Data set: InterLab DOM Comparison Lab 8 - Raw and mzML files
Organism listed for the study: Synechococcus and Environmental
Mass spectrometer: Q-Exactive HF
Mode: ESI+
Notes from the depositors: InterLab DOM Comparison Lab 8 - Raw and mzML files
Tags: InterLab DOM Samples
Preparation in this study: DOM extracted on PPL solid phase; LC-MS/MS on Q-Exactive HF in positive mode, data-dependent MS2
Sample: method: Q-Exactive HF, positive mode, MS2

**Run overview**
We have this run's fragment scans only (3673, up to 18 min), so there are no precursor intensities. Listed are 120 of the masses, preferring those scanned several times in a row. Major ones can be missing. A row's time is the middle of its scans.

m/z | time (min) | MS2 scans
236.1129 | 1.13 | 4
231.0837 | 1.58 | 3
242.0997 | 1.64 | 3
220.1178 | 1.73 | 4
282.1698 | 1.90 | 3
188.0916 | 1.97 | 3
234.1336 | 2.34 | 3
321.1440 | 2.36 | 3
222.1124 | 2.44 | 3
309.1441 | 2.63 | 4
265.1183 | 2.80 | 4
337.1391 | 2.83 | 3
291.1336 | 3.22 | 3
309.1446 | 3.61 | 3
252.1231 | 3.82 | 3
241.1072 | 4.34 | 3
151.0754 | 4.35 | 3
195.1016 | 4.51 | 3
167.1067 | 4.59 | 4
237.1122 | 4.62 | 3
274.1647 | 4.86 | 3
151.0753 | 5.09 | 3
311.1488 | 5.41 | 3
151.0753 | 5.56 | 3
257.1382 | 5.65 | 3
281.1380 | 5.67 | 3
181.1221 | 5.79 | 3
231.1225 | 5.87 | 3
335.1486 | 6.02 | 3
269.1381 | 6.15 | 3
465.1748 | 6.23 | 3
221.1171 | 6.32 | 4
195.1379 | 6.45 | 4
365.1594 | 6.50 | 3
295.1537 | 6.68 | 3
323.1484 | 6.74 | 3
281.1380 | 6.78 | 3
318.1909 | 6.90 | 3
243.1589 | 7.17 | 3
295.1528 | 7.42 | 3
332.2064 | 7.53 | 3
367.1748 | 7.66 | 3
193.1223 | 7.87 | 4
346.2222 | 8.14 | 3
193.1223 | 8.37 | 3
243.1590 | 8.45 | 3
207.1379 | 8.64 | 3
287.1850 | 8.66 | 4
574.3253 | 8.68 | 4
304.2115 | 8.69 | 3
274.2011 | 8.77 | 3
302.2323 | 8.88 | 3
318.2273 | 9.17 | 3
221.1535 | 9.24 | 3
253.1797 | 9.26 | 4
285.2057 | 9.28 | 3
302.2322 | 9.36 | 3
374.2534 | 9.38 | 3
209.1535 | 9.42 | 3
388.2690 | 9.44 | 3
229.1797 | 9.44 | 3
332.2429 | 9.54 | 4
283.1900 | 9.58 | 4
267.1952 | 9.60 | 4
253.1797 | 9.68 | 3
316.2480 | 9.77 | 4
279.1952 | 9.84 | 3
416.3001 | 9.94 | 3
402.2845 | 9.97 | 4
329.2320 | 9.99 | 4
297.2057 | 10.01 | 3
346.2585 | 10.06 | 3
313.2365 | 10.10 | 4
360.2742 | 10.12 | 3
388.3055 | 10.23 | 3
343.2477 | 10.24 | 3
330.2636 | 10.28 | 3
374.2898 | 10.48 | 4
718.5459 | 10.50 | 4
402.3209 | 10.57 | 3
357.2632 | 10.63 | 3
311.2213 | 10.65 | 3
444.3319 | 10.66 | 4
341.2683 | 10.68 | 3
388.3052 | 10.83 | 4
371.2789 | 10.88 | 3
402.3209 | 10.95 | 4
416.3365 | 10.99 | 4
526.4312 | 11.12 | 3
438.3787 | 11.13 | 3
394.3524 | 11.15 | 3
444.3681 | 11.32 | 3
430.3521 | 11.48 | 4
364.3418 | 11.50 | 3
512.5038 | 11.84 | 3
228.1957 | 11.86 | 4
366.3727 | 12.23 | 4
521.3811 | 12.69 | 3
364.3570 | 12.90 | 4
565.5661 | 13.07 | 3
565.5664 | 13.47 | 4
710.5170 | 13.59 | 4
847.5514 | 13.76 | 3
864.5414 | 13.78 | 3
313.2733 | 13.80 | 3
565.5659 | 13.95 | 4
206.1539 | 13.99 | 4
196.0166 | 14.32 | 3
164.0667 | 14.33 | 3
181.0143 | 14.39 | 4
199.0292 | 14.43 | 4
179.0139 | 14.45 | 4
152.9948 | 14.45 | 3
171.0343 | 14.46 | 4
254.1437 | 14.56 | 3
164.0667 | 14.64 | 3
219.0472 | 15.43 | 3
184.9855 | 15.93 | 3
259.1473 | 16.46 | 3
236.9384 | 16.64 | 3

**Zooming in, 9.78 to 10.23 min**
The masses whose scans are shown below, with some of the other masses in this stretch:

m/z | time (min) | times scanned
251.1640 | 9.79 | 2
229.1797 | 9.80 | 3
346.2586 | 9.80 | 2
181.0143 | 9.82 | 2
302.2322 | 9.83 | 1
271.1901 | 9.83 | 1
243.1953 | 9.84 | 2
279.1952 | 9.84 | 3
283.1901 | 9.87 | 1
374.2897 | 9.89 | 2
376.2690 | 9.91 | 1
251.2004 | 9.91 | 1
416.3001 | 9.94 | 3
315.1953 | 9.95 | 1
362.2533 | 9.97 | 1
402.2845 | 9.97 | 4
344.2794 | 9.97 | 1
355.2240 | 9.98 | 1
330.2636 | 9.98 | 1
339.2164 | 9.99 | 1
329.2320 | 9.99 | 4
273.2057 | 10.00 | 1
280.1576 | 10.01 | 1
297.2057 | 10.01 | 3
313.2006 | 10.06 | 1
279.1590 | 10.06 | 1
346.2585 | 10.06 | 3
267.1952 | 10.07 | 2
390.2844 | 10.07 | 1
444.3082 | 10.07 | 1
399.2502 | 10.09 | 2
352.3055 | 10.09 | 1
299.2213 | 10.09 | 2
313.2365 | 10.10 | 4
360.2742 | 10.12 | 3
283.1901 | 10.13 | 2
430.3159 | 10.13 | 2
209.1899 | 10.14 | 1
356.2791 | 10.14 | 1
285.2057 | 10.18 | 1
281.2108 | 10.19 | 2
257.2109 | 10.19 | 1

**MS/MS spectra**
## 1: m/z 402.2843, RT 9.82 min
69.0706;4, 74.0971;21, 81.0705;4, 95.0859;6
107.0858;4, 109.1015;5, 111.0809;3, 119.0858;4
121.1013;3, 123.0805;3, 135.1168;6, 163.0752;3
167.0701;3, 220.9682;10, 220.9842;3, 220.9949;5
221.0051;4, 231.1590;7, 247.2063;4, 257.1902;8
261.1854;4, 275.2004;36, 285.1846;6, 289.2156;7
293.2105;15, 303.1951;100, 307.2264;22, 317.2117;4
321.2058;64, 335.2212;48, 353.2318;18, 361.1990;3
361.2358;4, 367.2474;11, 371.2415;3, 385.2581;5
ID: The ion is C21H40NO6+.

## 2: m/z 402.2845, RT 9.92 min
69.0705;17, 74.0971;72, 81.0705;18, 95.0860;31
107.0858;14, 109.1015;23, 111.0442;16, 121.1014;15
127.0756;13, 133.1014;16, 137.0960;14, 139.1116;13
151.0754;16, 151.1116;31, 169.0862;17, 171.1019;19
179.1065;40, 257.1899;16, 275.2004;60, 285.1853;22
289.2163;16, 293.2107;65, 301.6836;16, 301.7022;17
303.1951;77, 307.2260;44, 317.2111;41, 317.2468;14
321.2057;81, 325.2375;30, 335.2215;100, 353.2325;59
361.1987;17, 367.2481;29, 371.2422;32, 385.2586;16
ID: The ion is C21H40NO6+. Estimated probability 1.00.
Assigned peaks: 385.2586 C21H37O6+ (NH3 lost); 367.2481 C21H35O5+ (H2O + NH3 lost); 353.2325 C20H33O5+; 335.2215 C20H31O4+; 325.2375 C19H33O4+ (C2H7NO2 lost); 317.2111 C20H29O3+; 289.2163 C19H29O2+; 285.1853 C19H25O2+; 275.2004 C18H27O2+; 257.1899 C18H25O+; 179.1065 C11H15O2+; 171.1019 C9H15O3+; 169.0862 C9H13O3+; 151.1116 C10H15O+; 151.0754 C9H11O2+; 139.1116 C9H15O+; 137.0960 C9H13O+; 133.1014 C10H13+; 127.0756 C7H11O2+; 121.1014 C9H13+; 111.0442 C6H7O2+; 109.1015 C8H13+; 107.0858 C8H11+; 95.0860 C7H11+; 81.0705 C6H9+; 69.0705 C5H9+

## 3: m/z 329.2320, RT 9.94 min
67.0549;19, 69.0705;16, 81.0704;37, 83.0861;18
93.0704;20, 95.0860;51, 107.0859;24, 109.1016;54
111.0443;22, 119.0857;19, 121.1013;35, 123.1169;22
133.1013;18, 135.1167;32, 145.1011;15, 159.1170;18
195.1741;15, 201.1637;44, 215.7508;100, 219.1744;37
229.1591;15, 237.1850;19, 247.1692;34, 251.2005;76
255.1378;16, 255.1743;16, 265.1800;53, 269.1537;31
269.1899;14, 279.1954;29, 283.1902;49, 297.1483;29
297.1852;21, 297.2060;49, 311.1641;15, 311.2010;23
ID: Likely formula C18H32O5 ([M+H]+, ion C18H33O5+). Estimated probability 0.85.
Assigned peaks: 297.2060 C17H29O4+ (CH4O lost); 283.1902 C16H27O4+ (C2H6O lost); 279.1954 C17H27O3+; 265.1800 C16H25O3+; 251.2005 C16H27O2+ (C2H6O3 lost); 247.1692 C16H23O2+; 237.1850 C15H25O2+ (C3H8O3 lost); 229.1591 C16H21O+; 219.1744 C15H23O+; 201.1637 C15H21+; 195.1741 C13H23O+; 159.1170 C12H15+; 145.1011 C11H13+; 135.1167 C10H15+; 133.1013 C10H13+; 123.1169 C9H15+; 121.1013 C9H13+; 119.0857 C9H11+; 111.0443 C6H7O2+; 109.1016 C8H13+; 107.0859 C8H11+; 95.0860 C7H11+; 93.0704 C7H9+; 83.0861 C6H11+; 81.0704 C6H9+; 69.0705 C5H9+; 67.0549 C5H7+

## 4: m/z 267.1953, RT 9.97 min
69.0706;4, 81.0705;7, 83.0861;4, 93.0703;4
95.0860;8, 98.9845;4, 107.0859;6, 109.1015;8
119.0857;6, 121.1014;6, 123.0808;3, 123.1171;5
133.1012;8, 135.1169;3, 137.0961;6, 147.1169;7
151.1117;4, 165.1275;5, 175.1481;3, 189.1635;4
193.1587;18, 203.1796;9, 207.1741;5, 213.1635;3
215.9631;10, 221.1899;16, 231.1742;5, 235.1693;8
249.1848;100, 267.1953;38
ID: The ion is C16H27O3+. May be an in-source fragment. Estimated probability 1.00.
Assigned peaks: 267.1953 C16H27O3+ (precursor); 249.1848 C16H25O2+ (H2O lost); 235.1693 C15H23O2+ (CH4O lost); 231.1742 C16H23O+ (2 H2O lost); 221.1899 C15H25O+ (CH2O2 lost); 207.1741 C14H23O+ (C2H4O2 lost); 203.1796 C15H23+ (CH2O2 + H2O lost); 193.1587 C13H21O+ (C3H6O2 lost); 189.1635 C14H21+ (C2H6O3 lost); 165.1275 C11H17O+; 151.1117 C10H15O+; 147.1169 C11H15+; 137.0961 C9H13O+; 133.1012 C10H13+; 123.1171 C9H15+; 121.1014 C9H13+; 119.0857 C9H11+; 109.1015 C8H13+; 107.0859 C8H11+; 95.0860 C7H11+; 93.0703 C7H9+; 83.0861 C6H11+; 81.0705 C6H9+; 69.0706 C5H9+

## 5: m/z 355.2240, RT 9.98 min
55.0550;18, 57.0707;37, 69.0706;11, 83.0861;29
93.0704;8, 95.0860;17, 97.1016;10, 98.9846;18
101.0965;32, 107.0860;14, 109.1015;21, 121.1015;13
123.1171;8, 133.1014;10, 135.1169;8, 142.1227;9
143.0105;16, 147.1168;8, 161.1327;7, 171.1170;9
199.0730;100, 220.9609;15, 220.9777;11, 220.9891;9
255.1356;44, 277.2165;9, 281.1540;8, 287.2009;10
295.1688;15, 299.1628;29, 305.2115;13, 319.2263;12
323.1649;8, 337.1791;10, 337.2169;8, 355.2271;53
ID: Ion formula probably C16H36O6P+. The call may need more than this one scan. Estimated probability 0.68.
Ranked candidates for C16H35O6P [M+H]+: CCCCOCCOP(=O)(OCCCC)OCCOCCCC (in silico) (10%); other (90%)
Assigned peaks: 355.2271 C16H36O6P+ (precursor); 299.1628 C12H28O6P+ (C4H8 lost); 255.1356 C10H24O5P+; 199.0730 C6H16O5P+; 171.1170 C13H15+; 161.1327 C12H17+; 147.1168 C11H15+; 143.0105 C2H8O5P+; 135.1169 C10H15+; 133.1014 C10H13+; 123.1171 C9H15+; 121.1015 C9H13+; 109.1015 C8H13+; 107.0860 C8H11+; 101.0965 C6H13O+; 98.9846 H4O4P+; 97.1016 C7H13+; 95.0860 C7H11+; 93.0704 C7H9+; 83.0861 C6H11+; 69.0706 C5H9+; 57.0707 C4H9+; 55.0550 C4H7+

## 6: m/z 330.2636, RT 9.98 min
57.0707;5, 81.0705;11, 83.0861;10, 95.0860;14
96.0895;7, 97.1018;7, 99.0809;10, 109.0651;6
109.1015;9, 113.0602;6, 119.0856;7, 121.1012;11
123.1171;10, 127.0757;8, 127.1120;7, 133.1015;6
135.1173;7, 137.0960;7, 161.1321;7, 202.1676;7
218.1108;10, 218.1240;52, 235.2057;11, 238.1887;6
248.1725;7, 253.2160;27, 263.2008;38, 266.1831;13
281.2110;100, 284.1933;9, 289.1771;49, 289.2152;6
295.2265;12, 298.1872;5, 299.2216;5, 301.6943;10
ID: Likely formula C18H32O4 ([M+NH4]+, ion C18H36NO4+). Estimated probability 0.97.
Assigned peaks: 299.2216 C17H31O4+ (CH5N lost); 295.2265 C18H31O3+ (H2O + NH3 lost); 281.2110 C17H29O3+; 263.2008 C17H27O2+; 253.2160 C16H29O2+ (C2H7NO2 lost); 235.2057 C16H27O+; 161.1321 C12H17+; 137.0960 C9H13O+; 135.1173 C10H15+; 133.1015 C10H13+; 127.1120 C8H15O+; 127.0757 C7H11O2+; 123.1171 C9H15+; 121.1012 C9H13+; 119.0856 C9H11+; 113.0602 C6H9O2+; 109.1015 C8H13+; 109.0651 C7H9O+; 99.0809 C6H11O+; 97.1018 C7H13+; 95.0860 C7H11+; 83.0861 C6H11+; 81.0705 C6H9+; 57.0707 C4H9+

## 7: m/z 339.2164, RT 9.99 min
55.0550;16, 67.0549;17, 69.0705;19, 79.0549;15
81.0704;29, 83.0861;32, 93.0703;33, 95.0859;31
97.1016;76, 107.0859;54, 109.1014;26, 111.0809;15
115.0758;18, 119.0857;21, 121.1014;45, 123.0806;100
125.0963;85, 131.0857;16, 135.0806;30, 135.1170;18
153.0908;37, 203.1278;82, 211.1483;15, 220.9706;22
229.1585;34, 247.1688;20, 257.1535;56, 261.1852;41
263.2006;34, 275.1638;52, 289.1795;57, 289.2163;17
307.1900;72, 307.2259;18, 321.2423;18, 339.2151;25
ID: Likely formula C19H30O5 ([M+H]+, ion C19H31O5+). Estimated probability 0.85.
Assigned peaks: 339.2151 C19H31O5+ (precursor); 289.1795 C18H25O3+; 275.1638 C17H23O3+; 263.2006 C17H27O2+ (C2H4O3 lost); 261.1852 C17H25O2+ (C2H6O3 lost); 257.1535 C17H21O2+; 247.1688 C16H23O2+ (C3H8O3 lost); 229.1585 C16H21O+; 211.1483 C16H19+; 203.1278 C10H19O4+; 153.0908 C9H13O2+; 135.1170 C10H15+; 135.0806 C9H11O+; 131.0857 C10H11+; 125.0963 C8H13O+; 123.0806 C8H11O+; 121.1014 C9H13+; 119.0857 C9H11+; 115.0758 C6H11O2+; 111.0809 C7H11O+; 109.1014 C8H13+; 107.0859 C8H11+; 97.1016 C7H13+; 95.0859 C7H11+; 93.0703 C7H9+; 83.0861 C6H11+; 81.0704 C6H9+; 79.0549 C6H7+; 69.0705 C5H9+; 67.0549 C5H7+; 55.0550 C4H7+

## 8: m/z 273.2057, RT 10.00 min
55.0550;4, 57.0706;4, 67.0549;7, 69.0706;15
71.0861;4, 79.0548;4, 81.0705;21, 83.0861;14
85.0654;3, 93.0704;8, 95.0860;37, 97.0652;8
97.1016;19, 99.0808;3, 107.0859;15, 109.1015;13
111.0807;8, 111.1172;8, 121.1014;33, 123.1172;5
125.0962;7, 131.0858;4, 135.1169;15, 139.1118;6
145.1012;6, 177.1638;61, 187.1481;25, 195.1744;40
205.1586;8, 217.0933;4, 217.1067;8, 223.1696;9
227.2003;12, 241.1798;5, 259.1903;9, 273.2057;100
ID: Tentatively 14-methoxy-14-oxotetradecanoic acid, COC(=O)CCCCCCCCCCCCC(=O)O or a related isomer (C15H28O4, [M+H]+). Estimated probability 0.52. Likely class: Fatty Acyls.
Ranked candidates for C15H28O4 [M+H]+: 14-methoxy-14-oxotetradecanoic acid, COC(=O)CCCCCCCCCCCCC(=O)O (43%); Pentadecanedioic acid, O=C(O)CCCCCCCCCCCCCC(=O)O (6%); other (51%)
Assigned peaks: 273.2057 C15H29O4+ (precursor); 259.1903 C14H27O4+ (CH2 lost); 241.1798 C14H25O3+ (CH4O lost); 227.2003 C14H27O2+ (CH2O2 lost); 223.1696 C14H23O2+; 205.1586 C14H21O+; 195.1744 C13H23O+ (C2H6O3 lost); 187.1481 C14H19+; 177.1638 C13H21+; 145.1012 C11H13+; 139.1118 C9H15O+; 135.1169 C10H15+; 131.0858 C10H11+; 125.0962 C8H13O+; 123.1172 C9H15+; 121.1014 C9H13+; 111.1172 C8H15+; 111.0807 C7H11O+; 109.1015 C8H13+; 107.0859 C8H11+; 99.0808 C6H11O+; 97.1016 C7H13+; 97.0652 C6H9O+; 95.0860 C7H11+; 93.0704 C7H9+; 85.0654 C5H9O+; 83.0861 C6H11+; 81.0705 C6H9+; 79.0548 C6H7+; 71.0861 C5H11+; 69.0706 C5H9+; 67.0549 C5H7+; 57.0706 C4H9+; 55.0550 C4H7+

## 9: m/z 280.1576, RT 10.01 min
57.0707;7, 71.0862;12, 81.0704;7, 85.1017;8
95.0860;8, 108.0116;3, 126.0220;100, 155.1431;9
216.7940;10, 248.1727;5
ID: Likely formula C12H25NO4S ([M+H]+, ion C12H26NO4S+). Estimated probability 0.98. Likely class: Fatty Acyls.
Assigned peaks: 155.1431 C10H19O+; 126.0220 C2H8NO3S+; 95.0860 C7H11+; 85.1017 C6H13+; 81.0704 C6H9+; 71.0862 C5H11+; 57.0707 C4H9+

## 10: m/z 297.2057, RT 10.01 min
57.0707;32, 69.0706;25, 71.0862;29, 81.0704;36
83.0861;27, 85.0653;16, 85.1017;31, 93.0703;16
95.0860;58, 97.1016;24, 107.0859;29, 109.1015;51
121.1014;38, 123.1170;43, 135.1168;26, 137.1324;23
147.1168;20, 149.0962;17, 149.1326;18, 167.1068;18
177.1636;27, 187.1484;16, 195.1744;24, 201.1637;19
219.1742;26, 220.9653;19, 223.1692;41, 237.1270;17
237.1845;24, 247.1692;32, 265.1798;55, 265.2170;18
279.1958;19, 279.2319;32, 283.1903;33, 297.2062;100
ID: Ion formula probably C17H29O4+. Estimated probability 0.88.
Assigned peaks: 297.2062 C17H29O4+ (precursor); 283.1903 C16H27O4+ (CH2 lost); 279.1958 C17H27O3+ (H2O lost); 265.1798 C16H25O3+ (CH4O lost); 247.1692 C16H23O2+; 237.1845 C15H25O2+ (C2H4O2 lost); 223.1692 C14H23O2+ (C3H6O2 lost); 219.1742 C15H23O+ (C2H6O3 lost); 201.1637 C15H21+; 195.1744 C13H23O+; 187.1484 C14H19+; 177.1636 C13H21+; 167.1068 C10H15O2+; 149.1326 C11H17+; 149.0962 C10H13O+; 147.1168 C11H15+; 137.1324 C10H17+; 135.1168 C10H15+; 123.1170 C9H15+; 121.1014 C9H13+; 109.1015 C8H13+; 107.0859 C8H11+; 97.1016 C7H13+; 95.0860 C7H11+; 93.0703 C7H9+; 85.1017 C6H13+; 85.0653 C5H9O+; 83.0861 C6H11+; 81.0704 C6H9+; 71.0862 C5H11+; 69.0706 C5H9+; 57.0707 C4H9+

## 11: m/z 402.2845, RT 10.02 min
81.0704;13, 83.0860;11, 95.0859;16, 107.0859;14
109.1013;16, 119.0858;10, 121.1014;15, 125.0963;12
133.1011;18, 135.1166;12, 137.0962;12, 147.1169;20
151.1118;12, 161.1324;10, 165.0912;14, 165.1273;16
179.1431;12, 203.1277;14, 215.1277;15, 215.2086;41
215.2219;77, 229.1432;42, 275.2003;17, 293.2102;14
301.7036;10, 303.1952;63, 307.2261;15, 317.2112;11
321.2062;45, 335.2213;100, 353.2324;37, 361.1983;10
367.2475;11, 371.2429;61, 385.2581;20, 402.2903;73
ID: Neutral losses: NH3 to 385.2581, CH5N to 371.2429, H2O + NH3 to 367.2475. Fragments with one fitting formula: 165.1273 C11H17O+, 161.1324 C12H17+, 151.1118 C10H15O+, 147.1169 C11H15+, 137.0962 C9H13O+, 135.1166 C10H15+, 133.1011 C10H13+, 125.0963 C8H13O+, 121.1014 C9H13+, 119.0858 C9H11+, 109.1013 C8H13+, 107.0859 C8H11+, 95.0859 C7H11+, 83.0860 C6H11+, 81.0704 C6H9+.

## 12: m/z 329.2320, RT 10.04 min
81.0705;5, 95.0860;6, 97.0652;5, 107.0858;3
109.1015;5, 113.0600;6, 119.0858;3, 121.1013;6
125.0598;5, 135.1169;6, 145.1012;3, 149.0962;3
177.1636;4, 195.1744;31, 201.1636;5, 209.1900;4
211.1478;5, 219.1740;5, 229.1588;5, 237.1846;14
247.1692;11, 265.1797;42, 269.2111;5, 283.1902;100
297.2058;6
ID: Likely formula C18H32O5 ([M+H]+, ion C18H33O5+). Estimated probability 0.83.
Assigned peaks: 297.2058 C17H29O4+ (CH4O lost); 283.1902 C16H27O4+ (C2H6O lost); 269.2111 C16H29O3+ (C2H4O2 lost); 265.1797 C16H25O3+; 247.1692 C16H23O2+; 237.1846 C15H25O2+ (C3H8O3 lost); 229.1588 C16H21O+; 219.1740 C15H23O+; 211.1478 C16H19+; 201.1636 C15H21+; 195.1744 C13H23O+; 135.1169 C10H15+; 125.0598 C7H9O2+; 121.1013 C9H13+; 113.0600 C6H9O2+; 109.1015 C8H13+; 97.0652 C6H9O+; 95.0860 C7H11+; 81.0705 C6H9+

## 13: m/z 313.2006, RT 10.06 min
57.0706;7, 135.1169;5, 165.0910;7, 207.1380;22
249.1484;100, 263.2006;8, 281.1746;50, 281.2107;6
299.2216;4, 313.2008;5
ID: Likely formula C17H28O5 ([M+H]+, ion C17H29O5+). Estimated probability 0.87.
Assigned peaks: 313.2008 C17H29O5+ (precursor); 281.1746 C16H25O4+ (CH4O lost); 249.1484 C15H21O3+; 207.1380 C13H19O2+; 165.0910 C10H13O2+; 135.1169 C10H15+; 57.0706 C4H9+

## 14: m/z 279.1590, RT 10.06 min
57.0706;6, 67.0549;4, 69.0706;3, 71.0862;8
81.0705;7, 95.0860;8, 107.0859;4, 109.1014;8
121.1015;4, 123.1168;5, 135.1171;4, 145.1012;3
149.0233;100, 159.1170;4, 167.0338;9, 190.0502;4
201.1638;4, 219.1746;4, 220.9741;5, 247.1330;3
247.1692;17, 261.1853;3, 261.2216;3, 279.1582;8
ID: Likely formula C16H22O4 ([M+H]+, ion C16H23O4+). Estimated probability 1.00. Likely class: Benzene and substituted derivatives.
Ranked candidates for C16H22O4 [M+H]+: MEHP, CCCCC(CC)COC(=O)c1ccccc1C(=O)O (16%); Dibutyl phthalate, CCCCOC(=O)c1ccccc1C(=O)OCCCC (9%); Octyl hydrogen phthalate, CCCCCCCCOC(=O)c1ccccc1C(=O)O (8%); 2-octan-2-yloxycarbonylbenzoic acid, CCCCCCC(C)OC(=O)c1ccccc1C(=O)O (4%); other (63%)
Assigned peaks: 279.1582 C16H23O4+ (precursor); 167.0338 C8H7O4+; 149.0233 C8H5O3+; 123.1168 C9H15+; 121.1015 C9H13+; 109.1014 C8H13+; 95.0860 C7H11+; 81.0705 C6H9+; 71.0862 C5H11+; 57.0706 C4H9+

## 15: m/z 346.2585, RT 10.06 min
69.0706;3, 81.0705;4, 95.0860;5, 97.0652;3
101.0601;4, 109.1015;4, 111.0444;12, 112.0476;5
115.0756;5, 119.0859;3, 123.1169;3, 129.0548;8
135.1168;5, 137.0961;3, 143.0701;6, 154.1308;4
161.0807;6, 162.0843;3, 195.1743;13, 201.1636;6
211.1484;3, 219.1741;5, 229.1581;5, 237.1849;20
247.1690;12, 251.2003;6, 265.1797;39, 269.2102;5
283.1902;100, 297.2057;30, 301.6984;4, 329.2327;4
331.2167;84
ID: Comes out with scan 3, and together they fit one molecule, C18H32O5, as [M+H]+ there and [M+NH4]+ here. That would make the ion C18H36NO5+.
Assigned peaks: 297.2057 C17H29O4+; 283.1902 C16H27O4+; 265.1797 C16H25O3+; 251.2003 C16H27O2+; 247.1690 C16H23O2+; 237.1849 C15H25O2+; 219.1741 C15H23O+; 201.1636 C15H21+; 195.1743 C13H23O+; 161.0807 C7H13O4+; 143.0701 C7H11O3+; 135.1168 C10H15+; 129.0548 C6H9O3+; 115.0756 C6H11O2+; 111.0444 C6H7O2+; 95.0860 C7H11+; 81.0705 C6H9+

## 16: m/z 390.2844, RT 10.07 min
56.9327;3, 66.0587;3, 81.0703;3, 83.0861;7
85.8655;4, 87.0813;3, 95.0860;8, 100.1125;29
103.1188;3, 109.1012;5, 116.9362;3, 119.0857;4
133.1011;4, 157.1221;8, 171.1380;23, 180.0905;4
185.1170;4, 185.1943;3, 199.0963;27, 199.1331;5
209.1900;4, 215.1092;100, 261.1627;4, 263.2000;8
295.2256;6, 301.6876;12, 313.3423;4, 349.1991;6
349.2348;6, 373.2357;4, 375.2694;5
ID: Fragments with one fitting formula: 171.1380 C10H19O2+, 157.1221 C9H17O2+, 109.1012 C8H13+, 100.1125 C6H14N+, 95.0860 C7H11+, 83.0861 C6H11+.

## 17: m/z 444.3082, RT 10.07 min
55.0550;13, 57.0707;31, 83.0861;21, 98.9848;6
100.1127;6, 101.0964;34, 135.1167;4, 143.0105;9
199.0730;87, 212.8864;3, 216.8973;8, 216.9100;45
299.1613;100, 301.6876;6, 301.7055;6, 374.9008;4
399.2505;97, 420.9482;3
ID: Likely formula C20H43O7P ([M+NH4]+, ion C20H47NO7P+). Estimated probability 0.86.
Assigned peaks: 399.2505 C18H40O7P+ (C2H7N lost); 199.0730 C6H16O5P+; 143.0105 C2H8O5P+; 135.1167 C10H15+; 101.0964 C6H13O+; 98.9848 H4O4P+; 83.0861 C6H11+; 57.0707 C4H9+; 55.0550 C4H7+

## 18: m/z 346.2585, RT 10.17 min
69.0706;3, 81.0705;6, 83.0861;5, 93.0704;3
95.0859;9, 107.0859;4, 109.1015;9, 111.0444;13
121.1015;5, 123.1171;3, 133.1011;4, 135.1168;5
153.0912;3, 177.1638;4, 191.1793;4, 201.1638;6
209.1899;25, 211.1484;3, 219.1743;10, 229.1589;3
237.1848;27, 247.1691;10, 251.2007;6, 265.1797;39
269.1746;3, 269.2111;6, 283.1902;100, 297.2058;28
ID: This mass peaks at the same time as that of scan 3, and together they fit one molecule, C18H32O5, as [M+H]+ there and [M+NH4]+ here. So this ion is probably C18H36NO5+.
Assigned peaks: 297.2058 C17H29O4+; 283.1902 C16H27O4+; 269.2111 C16H29O3+ (C2H7NO2 lost); 265.1797 C16H25O3+; 251.2007 C16H27O2+; 247.1691 C16H23O2+; 237.1848 C15H25O2+; 219.1743 C15H23O+; 209.1899 C14H25O+; 201.1638 C15H21+; 177.1638 C13H21+; 135.1168 C10H15+; 133.1011 C10H13+; 121.1015 C9H13+; 111.0444 C6H7O2+; 109.1015 C8H13+; 95.0859 C7H11+; 83.0861 C6H11+; 81.0705 C6H9+

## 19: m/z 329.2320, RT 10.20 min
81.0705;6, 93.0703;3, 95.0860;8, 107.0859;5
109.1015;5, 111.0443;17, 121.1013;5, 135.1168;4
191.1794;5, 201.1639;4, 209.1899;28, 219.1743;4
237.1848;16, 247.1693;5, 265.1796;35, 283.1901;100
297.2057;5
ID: Likely formula C18H32O5 ([M+H]+, ion C18H33O5+). Estimated probability 0.87.
Assigned peaks: 297.2057 C17H29O4+ (CH4O lost); 283.1901 C16H27O4+ (C2H6O lost); 265.1796 C16H25O3+; 247.1693 C16H23O2+; 237.1848 C15H25O2+ (C3H8O3 lost); 209.1899 C14H25O+; 201.1639 C15H21+; 191.1794 C14H23+; 121.1013 C9H13+; 111.0443 C6H7O2+; 109.1015 C8H13+; 107.0859 C8H11+; 95.0860 C7H11+; 81.0705 C6H9+

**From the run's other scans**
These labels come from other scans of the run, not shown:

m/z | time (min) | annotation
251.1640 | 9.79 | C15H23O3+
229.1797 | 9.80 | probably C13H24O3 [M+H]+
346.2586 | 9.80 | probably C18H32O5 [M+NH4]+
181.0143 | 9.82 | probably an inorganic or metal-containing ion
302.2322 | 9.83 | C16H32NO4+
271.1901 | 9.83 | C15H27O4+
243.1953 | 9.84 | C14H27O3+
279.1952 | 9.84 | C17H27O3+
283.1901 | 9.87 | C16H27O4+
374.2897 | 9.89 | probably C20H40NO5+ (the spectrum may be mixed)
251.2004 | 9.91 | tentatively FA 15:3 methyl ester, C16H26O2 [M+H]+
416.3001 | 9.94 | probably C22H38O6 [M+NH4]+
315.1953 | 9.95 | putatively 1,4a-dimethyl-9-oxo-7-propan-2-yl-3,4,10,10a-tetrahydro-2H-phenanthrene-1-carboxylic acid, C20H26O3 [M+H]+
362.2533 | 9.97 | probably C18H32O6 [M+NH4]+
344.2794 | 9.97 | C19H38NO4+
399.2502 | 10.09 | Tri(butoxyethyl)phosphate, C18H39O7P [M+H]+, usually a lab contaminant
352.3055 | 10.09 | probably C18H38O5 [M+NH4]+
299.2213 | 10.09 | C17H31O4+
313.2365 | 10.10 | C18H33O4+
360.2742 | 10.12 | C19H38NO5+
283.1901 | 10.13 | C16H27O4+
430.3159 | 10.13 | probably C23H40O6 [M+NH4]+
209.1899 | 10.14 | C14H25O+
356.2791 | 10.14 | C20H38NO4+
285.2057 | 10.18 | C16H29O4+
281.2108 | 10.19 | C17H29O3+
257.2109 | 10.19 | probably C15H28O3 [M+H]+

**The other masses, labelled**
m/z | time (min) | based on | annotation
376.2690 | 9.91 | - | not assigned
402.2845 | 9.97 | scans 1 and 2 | probably C21H40NO6+
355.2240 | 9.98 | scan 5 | tentatively C16H36O6P+
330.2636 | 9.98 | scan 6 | probably C18H32O4 [M+NH4]+
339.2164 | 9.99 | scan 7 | probably C19H30O5 [M+H]+
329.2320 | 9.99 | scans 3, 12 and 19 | probably C18H32O5 [M+H]+
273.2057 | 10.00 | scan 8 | tentatively 14-methoxy-14-oxotetradecanoic acid or an isomer, C15H28O4 [M+H]+
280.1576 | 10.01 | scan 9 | probably C12H25NO4S [M+H]+
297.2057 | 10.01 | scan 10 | tentatively C17H29O4+
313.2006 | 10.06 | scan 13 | probably C17H28O5 [M+H]+
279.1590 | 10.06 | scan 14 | probably C16H22O4 [M+H]+
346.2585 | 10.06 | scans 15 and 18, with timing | probably [M+NH4]+ of the molecule that gives 329.2320 (C18H32O5)
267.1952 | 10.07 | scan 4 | C16H27O3+
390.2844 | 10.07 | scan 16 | not assigned
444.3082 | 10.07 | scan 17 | probably C20H43O7P [M+NH4]+

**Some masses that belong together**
- At 9.99 min, 2 masses probably come from one molecule, C18H32O5: 329.2320 [M+H]+ and 346.2585 [M+NH4]+.